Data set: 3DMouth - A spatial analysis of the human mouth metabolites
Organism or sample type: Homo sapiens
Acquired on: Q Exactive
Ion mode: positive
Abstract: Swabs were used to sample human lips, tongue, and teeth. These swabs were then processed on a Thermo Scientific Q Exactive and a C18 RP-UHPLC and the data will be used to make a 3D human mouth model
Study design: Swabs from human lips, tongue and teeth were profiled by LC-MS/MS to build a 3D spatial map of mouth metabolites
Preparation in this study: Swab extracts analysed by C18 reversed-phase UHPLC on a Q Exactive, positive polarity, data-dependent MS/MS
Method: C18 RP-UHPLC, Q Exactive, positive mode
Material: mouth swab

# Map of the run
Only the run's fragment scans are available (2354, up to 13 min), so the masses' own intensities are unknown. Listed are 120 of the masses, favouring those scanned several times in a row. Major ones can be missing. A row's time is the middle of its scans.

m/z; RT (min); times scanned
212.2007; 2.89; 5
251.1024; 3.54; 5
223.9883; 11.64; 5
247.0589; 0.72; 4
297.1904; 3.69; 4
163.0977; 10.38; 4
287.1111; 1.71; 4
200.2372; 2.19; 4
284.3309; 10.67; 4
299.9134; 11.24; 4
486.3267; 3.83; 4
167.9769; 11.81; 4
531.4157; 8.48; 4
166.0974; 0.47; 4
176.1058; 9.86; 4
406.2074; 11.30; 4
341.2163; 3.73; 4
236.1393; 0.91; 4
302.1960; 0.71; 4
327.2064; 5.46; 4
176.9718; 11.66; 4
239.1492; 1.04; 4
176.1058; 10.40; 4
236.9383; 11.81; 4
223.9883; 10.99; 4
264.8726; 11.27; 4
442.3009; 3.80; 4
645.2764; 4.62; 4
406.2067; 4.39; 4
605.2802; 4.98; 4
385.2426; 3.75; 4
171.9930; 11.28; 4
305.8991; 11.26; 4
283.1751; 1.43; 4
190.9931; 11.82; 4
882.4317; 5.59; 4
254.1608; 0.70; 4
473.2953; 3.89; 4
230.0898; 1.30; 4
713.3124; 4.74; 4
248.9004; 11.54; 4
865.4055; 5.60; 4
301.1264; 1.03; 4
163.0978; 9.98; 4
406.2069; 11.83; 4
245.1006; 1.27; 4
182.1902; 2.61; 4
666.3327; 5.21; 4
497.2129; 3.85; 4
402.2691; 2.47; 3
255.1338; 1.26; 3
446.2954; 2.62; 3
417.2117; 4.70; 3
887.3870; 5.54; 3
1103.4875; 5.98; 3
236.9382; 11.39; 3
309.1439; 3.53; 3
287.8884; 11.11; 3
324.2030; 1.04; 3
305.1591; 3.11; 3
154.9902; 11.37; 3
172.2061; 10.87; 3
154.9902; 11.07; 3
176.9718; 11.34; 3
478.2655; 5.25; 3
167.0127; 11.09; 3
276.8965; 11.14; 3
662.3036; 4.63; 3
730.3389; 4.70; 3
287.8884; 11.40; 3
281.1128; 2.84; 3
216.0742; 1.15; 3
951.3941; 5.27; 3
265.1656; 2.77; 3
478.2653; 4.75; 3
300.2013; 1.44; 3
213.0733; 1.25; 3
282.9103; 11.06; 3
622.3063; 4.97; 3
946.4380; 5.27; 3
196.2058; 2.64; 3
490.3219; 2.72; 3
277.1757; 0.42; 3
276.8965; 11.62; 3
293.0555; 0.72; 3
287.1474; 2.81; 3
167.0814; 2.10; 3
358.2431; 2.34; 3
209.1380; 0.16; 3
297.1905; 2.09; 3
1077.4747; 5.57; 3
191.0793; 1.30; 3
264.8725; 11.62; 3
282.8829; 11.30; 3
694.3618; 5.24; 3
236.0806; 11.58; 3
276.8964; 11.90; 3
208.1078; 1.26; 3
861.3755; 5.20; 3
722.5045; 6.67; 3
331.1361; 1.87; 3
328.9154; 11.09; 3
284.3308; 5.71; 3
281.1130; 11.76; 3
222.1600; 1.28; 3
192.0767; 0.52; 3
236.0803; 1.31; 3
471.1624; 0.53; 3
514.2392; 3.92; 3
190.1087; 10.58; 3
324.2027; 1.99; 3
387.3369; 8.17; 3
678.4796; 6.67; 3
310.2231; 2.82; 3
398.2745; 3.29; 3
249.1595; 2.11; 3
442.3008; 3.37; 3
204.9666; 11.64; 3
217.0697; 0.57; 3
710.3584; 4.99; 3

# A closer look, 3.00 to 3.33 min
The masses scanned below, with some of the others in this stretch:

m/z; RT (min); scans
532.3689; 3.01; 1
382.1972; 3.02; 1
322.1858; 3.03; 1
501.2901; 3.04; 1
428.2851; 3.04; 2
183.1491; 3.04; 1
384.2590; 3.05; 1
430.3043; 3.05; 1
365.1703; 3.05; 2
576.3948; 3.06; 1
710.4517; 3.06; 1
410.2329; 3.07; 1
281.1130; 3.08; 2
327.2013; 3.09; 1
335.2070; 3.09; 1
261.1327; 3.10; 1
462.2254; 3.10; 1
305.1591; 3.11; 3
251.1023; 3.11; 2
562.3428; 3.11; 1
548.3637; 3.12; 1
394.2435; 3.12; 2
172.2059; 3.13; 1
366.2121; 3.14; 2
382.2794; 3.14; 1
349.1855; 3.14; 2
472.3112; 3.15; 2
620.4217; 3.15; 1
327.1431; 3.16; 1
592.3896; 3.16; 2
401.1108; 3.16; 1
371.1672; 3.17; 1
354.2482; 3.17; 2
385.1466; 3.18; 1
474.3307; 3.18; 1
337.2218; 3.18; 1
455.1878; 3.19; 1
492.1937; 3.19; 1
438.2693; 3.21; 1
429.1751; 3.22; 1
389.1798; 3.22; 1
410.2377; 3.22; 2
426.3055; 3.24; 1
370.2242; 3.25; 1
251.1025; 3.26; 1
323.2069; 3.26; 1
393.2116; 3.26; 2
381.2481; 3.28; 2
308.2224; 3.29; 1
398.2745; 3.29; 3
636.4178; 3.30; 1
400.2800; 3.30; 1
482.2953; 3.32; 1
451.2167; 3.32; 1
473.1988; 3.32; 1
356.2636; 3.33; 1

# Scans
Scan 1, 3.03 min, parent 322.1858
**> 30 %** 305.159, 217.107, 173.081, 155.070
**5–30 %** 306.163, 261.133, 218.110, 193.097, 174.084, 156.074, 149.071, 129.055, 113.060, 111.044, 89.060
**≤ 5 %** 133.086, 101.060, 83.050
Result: [M+NH4]+ of C14H24O7; best candidate, uncertain: 1,4,7,10,13-pentaoxacyclononadecane-14,19-dione, O=C1CCCCC(=O)OCCOCCOCCOCCO1.
Possible structures for C14H24O7 [M+NH4]+ (probability): 52% 1,4,7,10,13-pentaoxacyclononadecane-14,19-dione, O=C1CCCCC(=O)OCCOCCOCCOCCO1; 48% none of these
Peak formulas, by exact mass: m/z 89.060 C4H9O2+; m/z 111.044 C6H7O2+; m/z 113.060 C6H9O2+; m/z 129.055 C6H9O3+; m/z 217.107 C10H17O5+; m/z 261.133 C12H21O6+ (C2H7NO lost); m/z 305.159 C14H25O7+ (NH3 lost)

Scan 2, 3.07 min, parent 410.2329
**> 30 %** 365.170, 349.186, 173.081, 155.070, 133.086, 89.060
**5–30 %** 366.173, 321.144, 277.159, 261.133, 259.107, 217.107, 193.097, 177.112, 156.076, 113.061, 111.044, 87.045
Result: Fragments with one fitting formula: 113.061 C6H9O2+, 89.060 C4H9O2+, 87.045 C4H7O2+. Often a marker: 89.060 (polyethylene glycol unit); isomers are possible. No formula scored well. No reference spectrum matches.

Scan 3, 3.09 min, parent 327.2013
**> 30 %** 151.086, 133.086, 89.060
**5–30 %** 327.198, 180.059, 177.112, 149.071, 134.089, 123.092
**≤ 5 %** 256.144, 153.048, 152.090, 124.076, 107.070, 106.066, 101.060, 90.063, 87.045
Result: Likely heptaethylene glycol, OCCOCCOCCOCCOCCOCCOCCO (C14H30O8, [M+H]+). Likely class: Organooxygen compounds.
Possible structures for C14H30O8 [M+H]+ (probability): 84% heptaethylene glycol, OCCOCCOCCOCCOCCOCCOCCO; 16% none of these
Peak formulas, by exact mass: m/z 89.060 C4H9O2+ from *CCOCCO; m/z 177.112 C8H17O4+ from *CCOCCOCCOCCO; m/z 327.198 C14H31O8+ (precursor)

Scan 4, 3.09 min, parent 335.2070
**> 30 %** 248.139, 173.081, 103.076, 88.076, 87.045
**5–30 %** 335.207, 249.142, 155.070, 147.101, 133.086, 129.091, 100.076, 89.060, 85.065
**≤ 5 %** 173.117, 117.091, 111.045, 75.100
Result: C17H27N4O3+; most likely C17H26N4O3 as [M+H]+. No structure assigned. Likely class: Benzene and substituted derivatives. This scan alone may not settle the call.
Peak formulas, by exact mass: m/z 85.065 C5H9O+; m/z 87.045 C4H7O2+; m/z 88.076 C4H10NO+; m/z 100.076 C5H10NO+; m/z 103.076 C5H11O2+; m/z 129.091 C7H13O2+; m/z 147.101 C7H15O3+; m/z 248.139 C13H18N3O2+ (C4H9NO lost); m/z 335.207 C17H27N4O3+ (precursor)

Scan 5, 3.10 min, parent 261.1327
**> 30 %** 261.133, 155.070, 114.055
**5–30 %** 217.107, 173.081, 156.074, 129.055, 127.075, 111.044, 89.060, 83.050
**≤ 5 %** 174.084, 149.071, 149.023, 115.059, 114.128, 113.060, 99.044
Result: [M+H]+ of C12H20O6; best candidate, uncertain: 1,4,7,10-tetraoxacyclohexadecane-11,16-dione, O=C1CCCCC(=O)OCCOCCOCCO1.
Possible structures for C12H20O6 [M+H]+ (probability): 54% 1,4,7,10-tetraoxacyclohexadecane-11,16-dione, O=C1CCCCC(=O)OCCOCCOCCO1; 46% none of these
Peak formulas, by exact mass: m/z 83.050 C5H7O+; m/z 89.060 C4H9O2+; m/z 111.044 C6H7O2+; m/z 113.060 C6H9O2+; m/z 127.075 C7H11O2+; m/z 129.055 C6H9O3+; m/z 217.107 C10H17O5+ (C2H4O lost); m/z 261.133 C12H21O6+ (precursor)

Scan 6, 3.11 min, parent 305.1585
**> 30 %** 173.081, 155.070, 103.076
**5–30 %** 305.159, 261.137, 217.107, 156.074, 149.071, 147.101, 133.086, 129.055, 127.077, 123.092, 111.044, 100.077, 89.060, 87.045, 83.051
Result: Comes out with scan 1, and the two masses fit one molecule, C14H24O7, as [M+NH4]+ there and [M+H]+ here. The ion is then C14H25O7+.
Peak formulas, by exact mass: m/z 83.051 C5H7O+; m/z 87.045 C4H7O2+; m/z 89.060 C4H9O2+; m/z 103.076 C5H11O2+; m/z 111.044 C6H7O2+; m/z 127.077 C7H11O2+; m/z 129.055 C6H9O3+; m/z 147.101 C7H15O3+; m/z 217.107 C10H17O5+ (C4H8O2 lost); m/z 305.159 C14H25O7+ (precursor)

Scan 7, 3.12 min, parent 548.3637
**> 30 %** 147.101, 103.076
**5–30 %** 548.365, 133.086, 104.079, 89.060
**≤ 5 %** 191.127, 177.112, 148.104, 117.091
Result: [M+NH4]+ of C24H50O12; best candidate, uncertain: COCCOCCOCCOCCOCCOCCOCCOCCOCCOCCOCCOC. Likely class: Organooxygen compounds.
Possible structures for C24H50O12 [M+NH4]+ (probability): 56% COCCOCCOCCOCCOCCOCCOCCOCCOCCOCCOCCOC; 44% none of these
Peak formulas, by exact mass: m/z 89.060 C4H9O2+; m/z 103.076 C5H11O2+; m/z 147.101 C7H15O3+; m/z 548.365 C24H54NO12+ (precursor)

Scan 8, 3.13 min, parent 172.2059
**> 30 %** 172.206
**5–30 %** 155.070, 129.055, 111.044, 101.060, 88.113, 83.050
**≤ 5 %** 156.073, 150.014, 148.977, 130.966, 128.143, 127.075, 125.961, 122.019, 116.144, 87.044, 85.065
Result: Best ion formula, uncertain: C11H26N+. This spectrum alone may not be enough to confirm it.

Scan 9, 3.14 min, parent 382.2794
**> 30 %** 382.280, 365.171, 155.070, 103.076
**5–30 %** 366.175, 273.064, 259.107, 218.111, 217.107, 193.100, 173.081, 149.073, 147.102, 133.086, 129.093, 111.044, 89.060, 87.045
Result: Fragments with one fitting formula: 129.093 C7H13O2+, 89.060 C4H9O2+, 87.045 C4H7O2+. Often a marker: 89.060 (polyethylene glycol unit); isomers are possible. No formula scored well. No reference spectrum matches.

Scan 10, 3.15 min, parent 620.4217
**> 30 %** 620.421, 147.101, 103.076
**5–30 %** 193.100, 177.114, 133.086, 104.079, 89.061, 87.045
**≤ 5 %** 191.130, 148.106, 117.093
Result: C28H62NO13+; most likely C28H58O13 as [M+NH4]+. No structure assigned. Likely class: Organooxygen compounds.
Peak formulas, by exact mass: m/z 87.045 C4H7O2+; m/z 89.061 C4H9O2+; m/z 103.076 C5H11O2+; m/z 147.101 C7H15O3+; m/z 193.100 C15H13+; m/z 620.421 C28H62NO13+ (precursor)

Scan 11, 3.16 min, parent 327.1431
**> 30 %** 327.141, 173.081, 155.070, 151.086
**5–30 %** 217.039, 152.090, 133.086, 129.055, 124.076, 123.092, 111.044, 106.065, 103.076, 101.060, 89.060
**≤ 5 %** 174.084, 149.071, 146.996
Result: Best ion formula, uncertain: C14H24NaO7+. Another ion of the same compound would help confirm this.
Peak formulas, by exact mass: m/z 89.060 C4H9O2+; m/z 101.060 C5H9O2+; m/z 103.076 C5H11O2+; m/z 111.044 C6H7O2+; m/z 129.055 C6H9O3+; m/z 327.141 C14H24NaO7+ (precursor)

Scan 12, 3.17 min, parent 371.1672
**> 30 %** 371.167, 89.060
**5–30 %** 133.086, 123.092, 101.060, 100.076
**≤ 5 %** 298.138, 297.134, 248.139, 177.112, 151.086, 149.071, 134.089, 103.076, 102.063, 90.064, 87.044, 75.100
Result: Elutes with scan 3, and the two masses fit one molecule, C14H30O8, as [M+H]+ there and [M+2Na-H]+ here. From this scan alone: C16H28NaO8+; most likely C16H28O8 as [M+Na]+. No structure assigned. Another ion of the same compound would help confirm this.
Peak formulas, by exact mass: m/z 87.044 C4H7O2+; m/z 89.060 C4H9O2+; m/z 101.060 C5H9O2+; m/z 103.076 C5H11O2+; m/z 177.112 C8H17O4+; m/z 297.134 C15H21O6+; m/z 371.167 C16H28NaO8+ (precursor)

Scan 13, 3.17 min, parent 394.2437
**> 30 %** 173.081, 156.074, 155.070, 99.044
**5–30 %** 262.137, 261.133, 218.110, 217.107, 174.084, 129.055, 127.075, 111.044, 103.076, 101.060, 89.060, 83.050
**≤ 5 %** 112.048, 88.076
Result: Best ion formula, uncertain: C18H36NO8+. This scan alone may not settle the call.
Peak formulas, by exact mass: m/z 83.050 C5H7O+; m/z 88.076 C4H10NO+; m/z 89.060 C4H9O2+; m/z 99.044 C5H7O2+; m/z 101.060 C5H9O2+; m/z 103.076 C5H11O2+; m/z 111.044 C6H7O2+; m/z 127.075 C7H11O2+; m/z 129.055 C6H9O3+; m/z 217.107 C10H17O5+; m/z 261.133 C12H21O6+

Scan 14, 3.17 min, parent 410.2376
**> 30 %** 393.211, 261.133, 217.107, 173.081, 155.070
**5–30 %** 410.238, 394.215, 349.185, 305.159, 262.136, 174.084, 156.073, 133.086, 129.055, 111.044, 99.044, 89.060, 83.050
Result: C18H36NO9+; most likely C18H32O9 as [M+NH4]+. No structure assigned.
Possible structures for C18H32O9 [M+NH4]+ (probability): 12% O=C1CCCCC(=O)OCCOCCOCCOCCOCCOCCO1 (in silico); 88% none of these
Peak formulas, by exact mass: m/z 83.050 C5H7O+; m/z 89.060 C4H9O2+; m/z 99.044 C5H7O2+; m/z 111.044 C6H7O2+; m/z 129.055 C6H9O3+; m/z 217.107 C10H17O5+; m/z 261.133 C12H21O6+; m/z 305.159 C14H25O7+; m/z 349.185 C16H29O8+ (C2H7NO lost); m/z 393.211 C18H33O9+ (NH3 lost); m/z 410.238 C18H36NO9+ (precursor)

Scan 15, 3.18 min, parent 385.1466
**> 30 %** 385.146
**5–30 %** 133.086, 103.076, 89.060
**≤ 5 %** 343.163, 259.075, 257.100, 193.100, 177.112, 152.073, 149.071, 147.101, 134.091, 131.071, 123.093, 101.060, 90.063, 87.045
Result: C16H26NaO9+; most likely C16H26O9 as [M+Na]+. No structure assigned. Another ion of the same compound would help confirm this.
Peak formulas, by exact mass: m/z 87.045 C4H7O2+; m/z 89.060 C4H9O2+; m/z 101.060 C5H9O2+; m/z 103.076 C5H11O2+; m/z 131.071 C6H11O3+; m/z 147.101 C7H15O3+; m/z 177.112 C8H17O4+; m/z 385.146 C16H26NaO9+ (precursor)

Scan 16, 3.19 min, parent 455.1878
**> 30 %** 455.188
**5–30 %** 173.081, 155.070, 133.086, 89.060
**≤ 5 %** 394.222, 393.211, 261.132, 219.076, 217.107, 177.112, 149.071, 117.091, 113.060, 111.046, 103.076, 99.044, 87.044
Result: Best ion formula, uncertain: C20H32NaO10+.
Possible structures for C20H32O10 [M+Na]+ (probability): 14% 1,4,7,14,17,20-hexaoxacyclohexacosane-8,13,21,26-tetrone, O=C1CCCCC(=O)OCCOCCOC(=O)CCCCC(=O)OCCOCCO1; 86% none of these
Peak formulas, by exact mass: m/z 87.044 C4H7O2+; m/z 89.060 C4H9O2+; m/z 99.044 C5H7O2+; m/z 103.076 C5H11O2+; m/z 111.046 C6H7O2+; m/z 113.060 C6H9O2+; m/z 117.091 C6H13O2+; m/z 177.112 C8H17O4+; m/z 455.188 C20H32NaO10+ (precursor)

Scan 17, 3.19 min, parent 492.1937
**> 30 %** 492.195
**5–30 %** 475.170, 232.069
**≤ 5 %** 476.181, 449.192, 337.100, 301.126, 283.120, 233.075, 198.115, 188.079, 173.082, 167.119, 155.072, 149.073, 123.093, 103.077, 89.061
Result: Mass differences fit NH3 to 475.170. Fragments with one fitting formula: 123.093 C7H11N2+, 103.077 C5H11O2+, 89.061 C4H9O2+. Often a marker: 89.061 (polyethylene glycol unit); isomers are possible. Tentative formulas, best first: C27H30N3O4S+, score 0.30; C21H31N3NaO9+, score 0.11. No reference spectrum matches.

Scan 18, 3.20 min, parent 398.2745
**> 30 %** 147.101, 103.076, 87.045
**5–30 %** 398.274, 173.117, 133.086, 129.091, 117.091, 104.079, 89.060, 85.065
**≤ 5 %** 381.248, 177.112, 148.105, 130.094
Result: [M+NH4]+ of C18H36O8; best candidate, uncertain: C=CCOCCOCCOCCOCCOCCOCCOCCOC. Likely class: Organooxygen compounds.
Possible structures for C18H36O8 [M+NH4]+ (probability): 69% C=CCOCCOCCOCCOCCOCCOCCOCCOC; 31% none of these
Peak formulas, by exact mass: m/z 85.065 C5H9O+; m/z 87.045 C4H7O2+; m/z 89.060 C4H9O2+; m/z 103.076 C5H11O2+; m/z 117.091 C6H13O2+; m/z 129.091 C7H13O2+; m/z 147.101 C7H15O3+; m/z 173.117 C9H17O3+; m/z 398.274 C18H40NO8+ (precursor)

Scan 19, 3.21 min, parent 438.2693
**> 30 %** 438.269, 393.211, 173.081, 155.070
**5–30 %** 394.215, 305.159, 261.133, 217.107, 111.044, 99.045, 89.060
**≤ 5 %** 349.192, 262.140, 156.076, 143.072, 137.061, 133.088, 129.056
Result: Mass differences fit C2H7N to 393.211. Fragments with one fitting formula: 99.045 C5H7O2+, 89.060 C4H9O2+. Tentative formulas, best first: C20H40NO9+, score 0.47; C24H40NO4S+, score 0.08. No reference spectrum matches.

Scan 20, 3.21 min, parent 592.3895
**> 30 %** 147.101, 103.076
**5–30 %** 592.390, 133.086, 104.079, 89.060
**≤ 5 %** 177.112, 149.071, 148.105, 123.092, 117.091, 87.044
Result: [M+NH4]+ of C26H54O13; best candidate, uncertain: COCCOCCOCCOCCOCCOCCOCCOCCOCCOCCOCCOCCOC. Likely class: Organooxygen compounds.
Possible structures for C26H54O13 [M+NH4]+ (probability): 58% COCCOCCOCCOCCOCCOCCOCCOCCOCCOCCOCCOCCOC; 42% none of these
Peak formulas, by exact mass: m/z 89.060 C4H9O2+; m/z 103.076 C5H11O2+; m/z 147.101 C7H15O3+; m/z 592.390 C26H58NO13+ (precursor)

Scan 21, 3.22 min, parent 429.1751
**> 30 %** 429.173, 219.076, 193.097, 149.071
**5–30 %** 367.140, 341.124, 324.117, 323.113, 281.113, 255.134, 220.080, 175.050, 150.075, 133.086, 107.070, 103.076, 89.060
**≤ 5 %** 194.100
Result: Fragments with one fitting formula: 107.070 C4H11O3+, 89.060 C4H9O2+. Often a marker: 89.060 (polyethylene glycol unit); isomers are possible. No formula scored well. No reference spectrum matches.

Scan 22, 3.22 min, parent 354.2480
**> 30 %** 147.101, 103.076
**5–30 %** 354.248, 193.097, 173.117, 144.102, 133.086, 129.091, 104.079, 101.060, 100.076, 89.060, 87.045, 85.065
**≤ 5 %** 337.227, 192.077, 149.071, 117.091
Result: C16H36NO7+; most likely C16H32O7 as [M+NH4]+. No structure assigned. Likely class: Organooxygen compounds. This scan alone may not settle the call.
Peak formulas, by exact mass: m/z 85.065 C5H9O+; m/z 87.045 C4H7O2+; m/z 89.060 C4H9O2+; m/z 101.060 C5H9O2+; m/z 103.076 C5H11O2+; m/z 129.091 C7H13O2+; m/z 147.101 C7H15O3+; m/z 173.117 C9H17O3+; m/z 354.248 C16H36NO7+ (precursor)

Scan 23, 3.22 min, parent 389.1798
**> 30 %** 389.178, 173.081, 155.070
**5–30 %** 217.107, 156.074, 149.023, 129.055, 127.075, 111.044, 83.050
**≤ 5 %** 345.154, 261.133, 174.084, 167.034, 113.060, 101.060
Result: [M+H]+ of C18H28O9; best candidate, uncertain: 1,4,7,14,17-pentaoxacyclotricosane-8,13,18,23-tetrone, O=C1CCCCC(=O)OCCOC(=O)CCCCC(=O)OCCOCCO1.
Possible structures for C18H28O9 [M+H]+ (probability): 65% 1,4,7,14,17-pentaoxacyclotricosane-8,13,18,23-tetrone, O=C1CCCCC(=O)OCCOC(=O)CCCCC(=O)OCCOCCO1; 35% none of these
Peak formulas, by exact mass: m/z 83.050 C5H7O+; m/z 101.060 C5H9O2+; m/z 111.044 C6H7O2+; m/z 127.075 C7H11O2+; m/z 129.055 C6H9O3+; m/z 149.023 C8H5O3+; m/z 217.107 C10H17O5+; m/z 261.133 C12H21O6+; m/z 345.154 C16H25O8+ (C2H4O lost); m/z 389.178 C18H29O9+ (precursor)

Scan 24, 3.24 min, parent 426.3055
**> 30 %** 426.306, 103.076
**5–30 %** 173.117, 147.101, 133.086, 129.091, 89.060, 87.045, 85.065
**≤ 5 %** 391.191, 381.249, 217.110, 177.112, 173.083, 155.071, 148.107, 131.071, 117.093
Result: Fragments with one fitting formula: 117.093 C6H13O2+, 89.060 C4H9O2+, 87.045 C4H7O2+. Often a marker: 89.060 (polyethylene glycol unit); isomers are possible. Tentative formulas, best first: C20H44NO8+, score 0.33. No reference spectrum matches.

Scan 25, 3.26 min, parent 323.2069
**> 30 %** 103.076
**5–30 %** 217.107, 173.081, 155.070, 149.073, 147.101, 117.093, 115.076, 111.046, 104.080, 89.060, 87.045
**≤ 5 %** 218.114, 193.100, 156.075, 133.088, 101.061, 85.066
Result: C15H31O7+; most likely C15H30O7 as [M+H]+. No structure assigned.
Peak formulas, by exact mass: m/z 87.045 C4H7O2+; m/z 89.060 C4H9O2+; m/z 103.076 C5H11O2+; m/z 111.046 C6H7O2+; m/z 115.076 C6H11O2+; m/z 117.093 C6H13O2+; m/z 147.101 C7H15O3+

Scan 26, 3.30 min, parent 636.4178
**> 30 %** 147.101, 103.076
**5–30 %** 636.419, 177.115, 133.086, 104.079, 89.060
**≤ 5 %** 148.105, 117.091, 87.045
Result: C28H62NO14+; most likely C28H58O14 as [M+NH4]+. No structure assigned. Likely class: Organooxygen compounds.
Possible structures for C28H58O14 [M+NH4]+ (probability): 49% COCCOCCOCCOCCOCCOCCOCCOCCOCCOCCOCCOCCOCCOC; 51% none of these
Peak formulas, by exact mass: m/z 89.060 C4H9O2+; m/z 103.076 C5H11O2+; m/z 117.091 C6H13O2+; m/z 147.101 C7H15O3+; m/z 636.419 C28H62NO14+ (precursor)

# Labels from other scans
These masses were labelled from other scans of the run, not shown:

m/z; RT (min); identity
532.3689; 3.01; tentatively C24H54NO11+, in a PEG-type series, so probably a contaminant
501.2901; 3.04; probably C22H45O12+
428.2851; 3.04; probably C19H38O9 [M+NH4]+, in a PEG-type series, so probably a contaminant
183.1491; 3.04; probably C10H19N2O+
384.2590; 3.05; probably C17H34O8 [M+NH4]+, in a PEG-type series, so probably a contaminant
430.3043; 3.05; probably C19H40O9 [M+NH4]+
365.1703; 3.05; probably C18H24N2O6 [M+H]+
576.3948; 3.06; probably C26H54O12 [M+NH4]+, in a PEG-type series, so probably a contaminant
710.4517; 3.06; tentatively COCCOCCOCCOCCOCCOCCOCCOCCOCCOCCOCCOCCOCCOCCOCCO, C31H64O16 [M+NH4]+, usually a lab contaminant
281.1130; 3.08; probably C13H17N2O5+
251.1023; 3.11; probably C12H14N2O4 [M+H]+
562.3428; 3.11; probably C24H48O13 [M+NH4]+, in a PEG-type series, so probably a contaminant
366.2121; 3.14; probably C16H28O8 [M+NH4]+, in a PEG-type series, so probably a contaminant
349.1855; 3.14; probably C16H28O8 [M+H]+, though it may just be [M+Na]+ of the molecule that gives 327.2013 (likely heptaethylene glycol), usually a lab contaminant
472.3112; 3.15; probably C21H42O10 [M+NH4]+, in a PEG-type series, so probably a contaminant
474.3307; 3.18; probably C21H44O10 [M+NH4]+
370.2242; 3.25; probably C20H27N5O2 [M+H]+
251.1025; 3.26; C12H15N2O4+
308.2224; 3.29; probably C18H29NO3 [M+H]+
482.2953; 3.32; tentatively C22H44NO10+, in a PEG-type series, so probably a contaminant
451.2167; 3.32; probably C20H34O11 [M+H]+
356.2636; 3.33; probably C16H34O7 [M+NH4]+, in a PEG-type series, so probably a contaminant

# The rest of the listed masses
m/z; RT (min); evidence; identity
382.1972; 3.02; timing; probably [M+NH4]+ of the molecule that gives 365.1703 (C18H24N2O6)
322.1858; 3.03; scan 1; tentatively 1,4,7,10,13-pentaoxacyclononadecane-14,19-dione, C14H24O7 [M+NH4]+, usually a lab contaminant
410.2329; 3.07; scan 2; unknown
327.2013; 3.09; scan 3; likely heptaethylene glycol, C14H30O8 [M+H]+, usually a lab contaminant
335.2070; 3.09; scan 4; probably C17H26N4O3 [M+H]+
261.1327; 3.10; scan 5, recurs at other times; tentatively 1,4,7,10-tetraoxacyclohexadecane-11,16-dione, C12H20O6 [M+H]+, usually a lab contaminant (perhaps background, or a peak's tail)
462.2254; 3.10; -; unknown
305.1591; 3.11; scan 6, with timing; probably [M+H]+ of the molecule that gives 322.1858 (C14H24O7), usually a lab contaminant
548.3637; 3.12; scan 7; tentatively COCCOCCOCCOCCOCCOCCOCCOCCOCCOCCOCCOC, C24H50O12 [M+NH4]+, usually a lab contaminant
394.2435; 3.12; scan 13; tentatively C18H36NO8+, in a PEG-type series, so probably a contaminant
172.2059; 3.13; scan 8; tentatively C11H26N+
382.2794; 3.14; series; likely an ethoxylated polymer, one of a series 44.026 Da apart in neutral mass
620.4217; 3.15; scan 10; probably C28H58O13 [M+NH4]+, in a PEG-type series, so probably a contaminant
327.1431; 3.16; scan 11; tentatively C14H24NaO7+
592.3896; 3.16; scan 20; tentatively COCCOCCOCCOCCOCCOCCOCCOCCOCCOCCOCCOCCOC, C26H54O13 [M+NH4]+, usually a lab contaminant
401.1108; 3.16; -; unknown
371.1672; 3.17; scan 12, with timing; probably C16H28O8 [M+Na]+, though it may just be [M+2Na-H]+ of the molecule that gives 327.2013 (likely heptaethylene glycol), usually a lab contaminant
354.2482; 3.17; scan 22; probably C16H32O7 [M+NH4]+, in a PEG-type series, so probably a contaminant
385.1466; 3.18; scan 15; probably C16H26O9 [M+Na]+, in a PEG-type series, so probably a contaminant
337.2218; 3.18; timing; probably [M+H]+ of the molecule that gives 354.2482 (C16H32O7), in a PEG-type series, so probably a contaminant
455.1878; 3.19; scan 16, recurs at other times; tentatively C20H32NaO10+ (perhaps background, or a peak's tail)
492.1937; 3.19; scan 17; unknown
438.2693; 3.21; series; likely an ethoxylated polymer, one of a series 44.026 Da apart in neutral mass
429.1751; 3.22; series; likely an ethoxylated polymer, one of a series 44.026 Da apart in neutral mass
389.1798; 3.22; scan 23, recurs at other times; tentatively 1,4,7,14,17-pentaoxacyclotricosane-8,13,18,23-tetrone, C18H28O9 [M+H]+, usually a lab contaminant (perhaps background, or a peak's tail)
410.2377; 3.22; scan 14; probably C18H32O9 [M+NH4]+, in a PEG-type series, so probably a contaminant
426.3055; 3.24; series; likely an ethoxylated polymer, one of a series 44.026 Da apart in neutral mass
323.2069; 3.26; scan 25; probably C15H30O7 [M+H]+
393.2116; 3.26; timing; probably [M+H]+ of the molecule that gives 410.2377 (C18H32O9), in a PEG-type series, so probably a contaminant
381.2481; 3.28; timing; probably [M+H]+ of the molecule that gives 398.2745 (tentatively C=CCOCCOCCOCCOCCOCCOCCOCCOC), usually a lab contaminant
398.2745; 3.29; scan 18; tentatively C=CCOCCOCCOCCOCCOCCOCCOCCOC, C18H36O8 [M+NH4]+, usually a lab contaminant
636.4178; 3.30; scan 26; probably C28H58O14 [M+NH4]+
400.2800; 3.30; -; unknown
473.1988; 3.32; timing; probably [M+Na]+ of the molecule that gives 451.2167 (C20H34O11)

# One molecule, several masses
- At 3.03 min, 2 masses probably come from one molecule, tentatively 1,4,7,10,13-pentaoxacyclononadecane-14,19-dione (C14H24O7), usually a lab contaminant: 322.1858 [M+NH4]+ and 305.1591 [M+H]+.
- At 3.05 min, 2 masses probably come from one molecule, C18H24N2O6: 365.1703 [M+H]+ and 382.1972 [M+NH4]+.
- At 3.17 min, 2 masses probably come from one molecule, C16H32O7, in a PEG-type series, so probably a contaminant: 354.2482 [M+NH4]+ and 337.2218 [M+H]+.
- At 3.22 min, 2 masses probably come from one molecule, C18H32O9, in a PEG-type series, so probably a contaminant: 410.2377 [M+NH4]+ and 393.2116 [M+H]+.
- At 3.29 min, 2 masses probably come from one molecule, tentatively C=CCOCCOCCOCCOCCOCCOCCOCCOC (C18H36O8), usually a lab contaminant: 398.2745 [M+NH4]+ and 381.2481 [M+H]+.
- At 3.32 min, 2 masses probably come from one molecule, C20H34O11: 451.2167 [M+H]+ and 473.1988 [M+Na]+.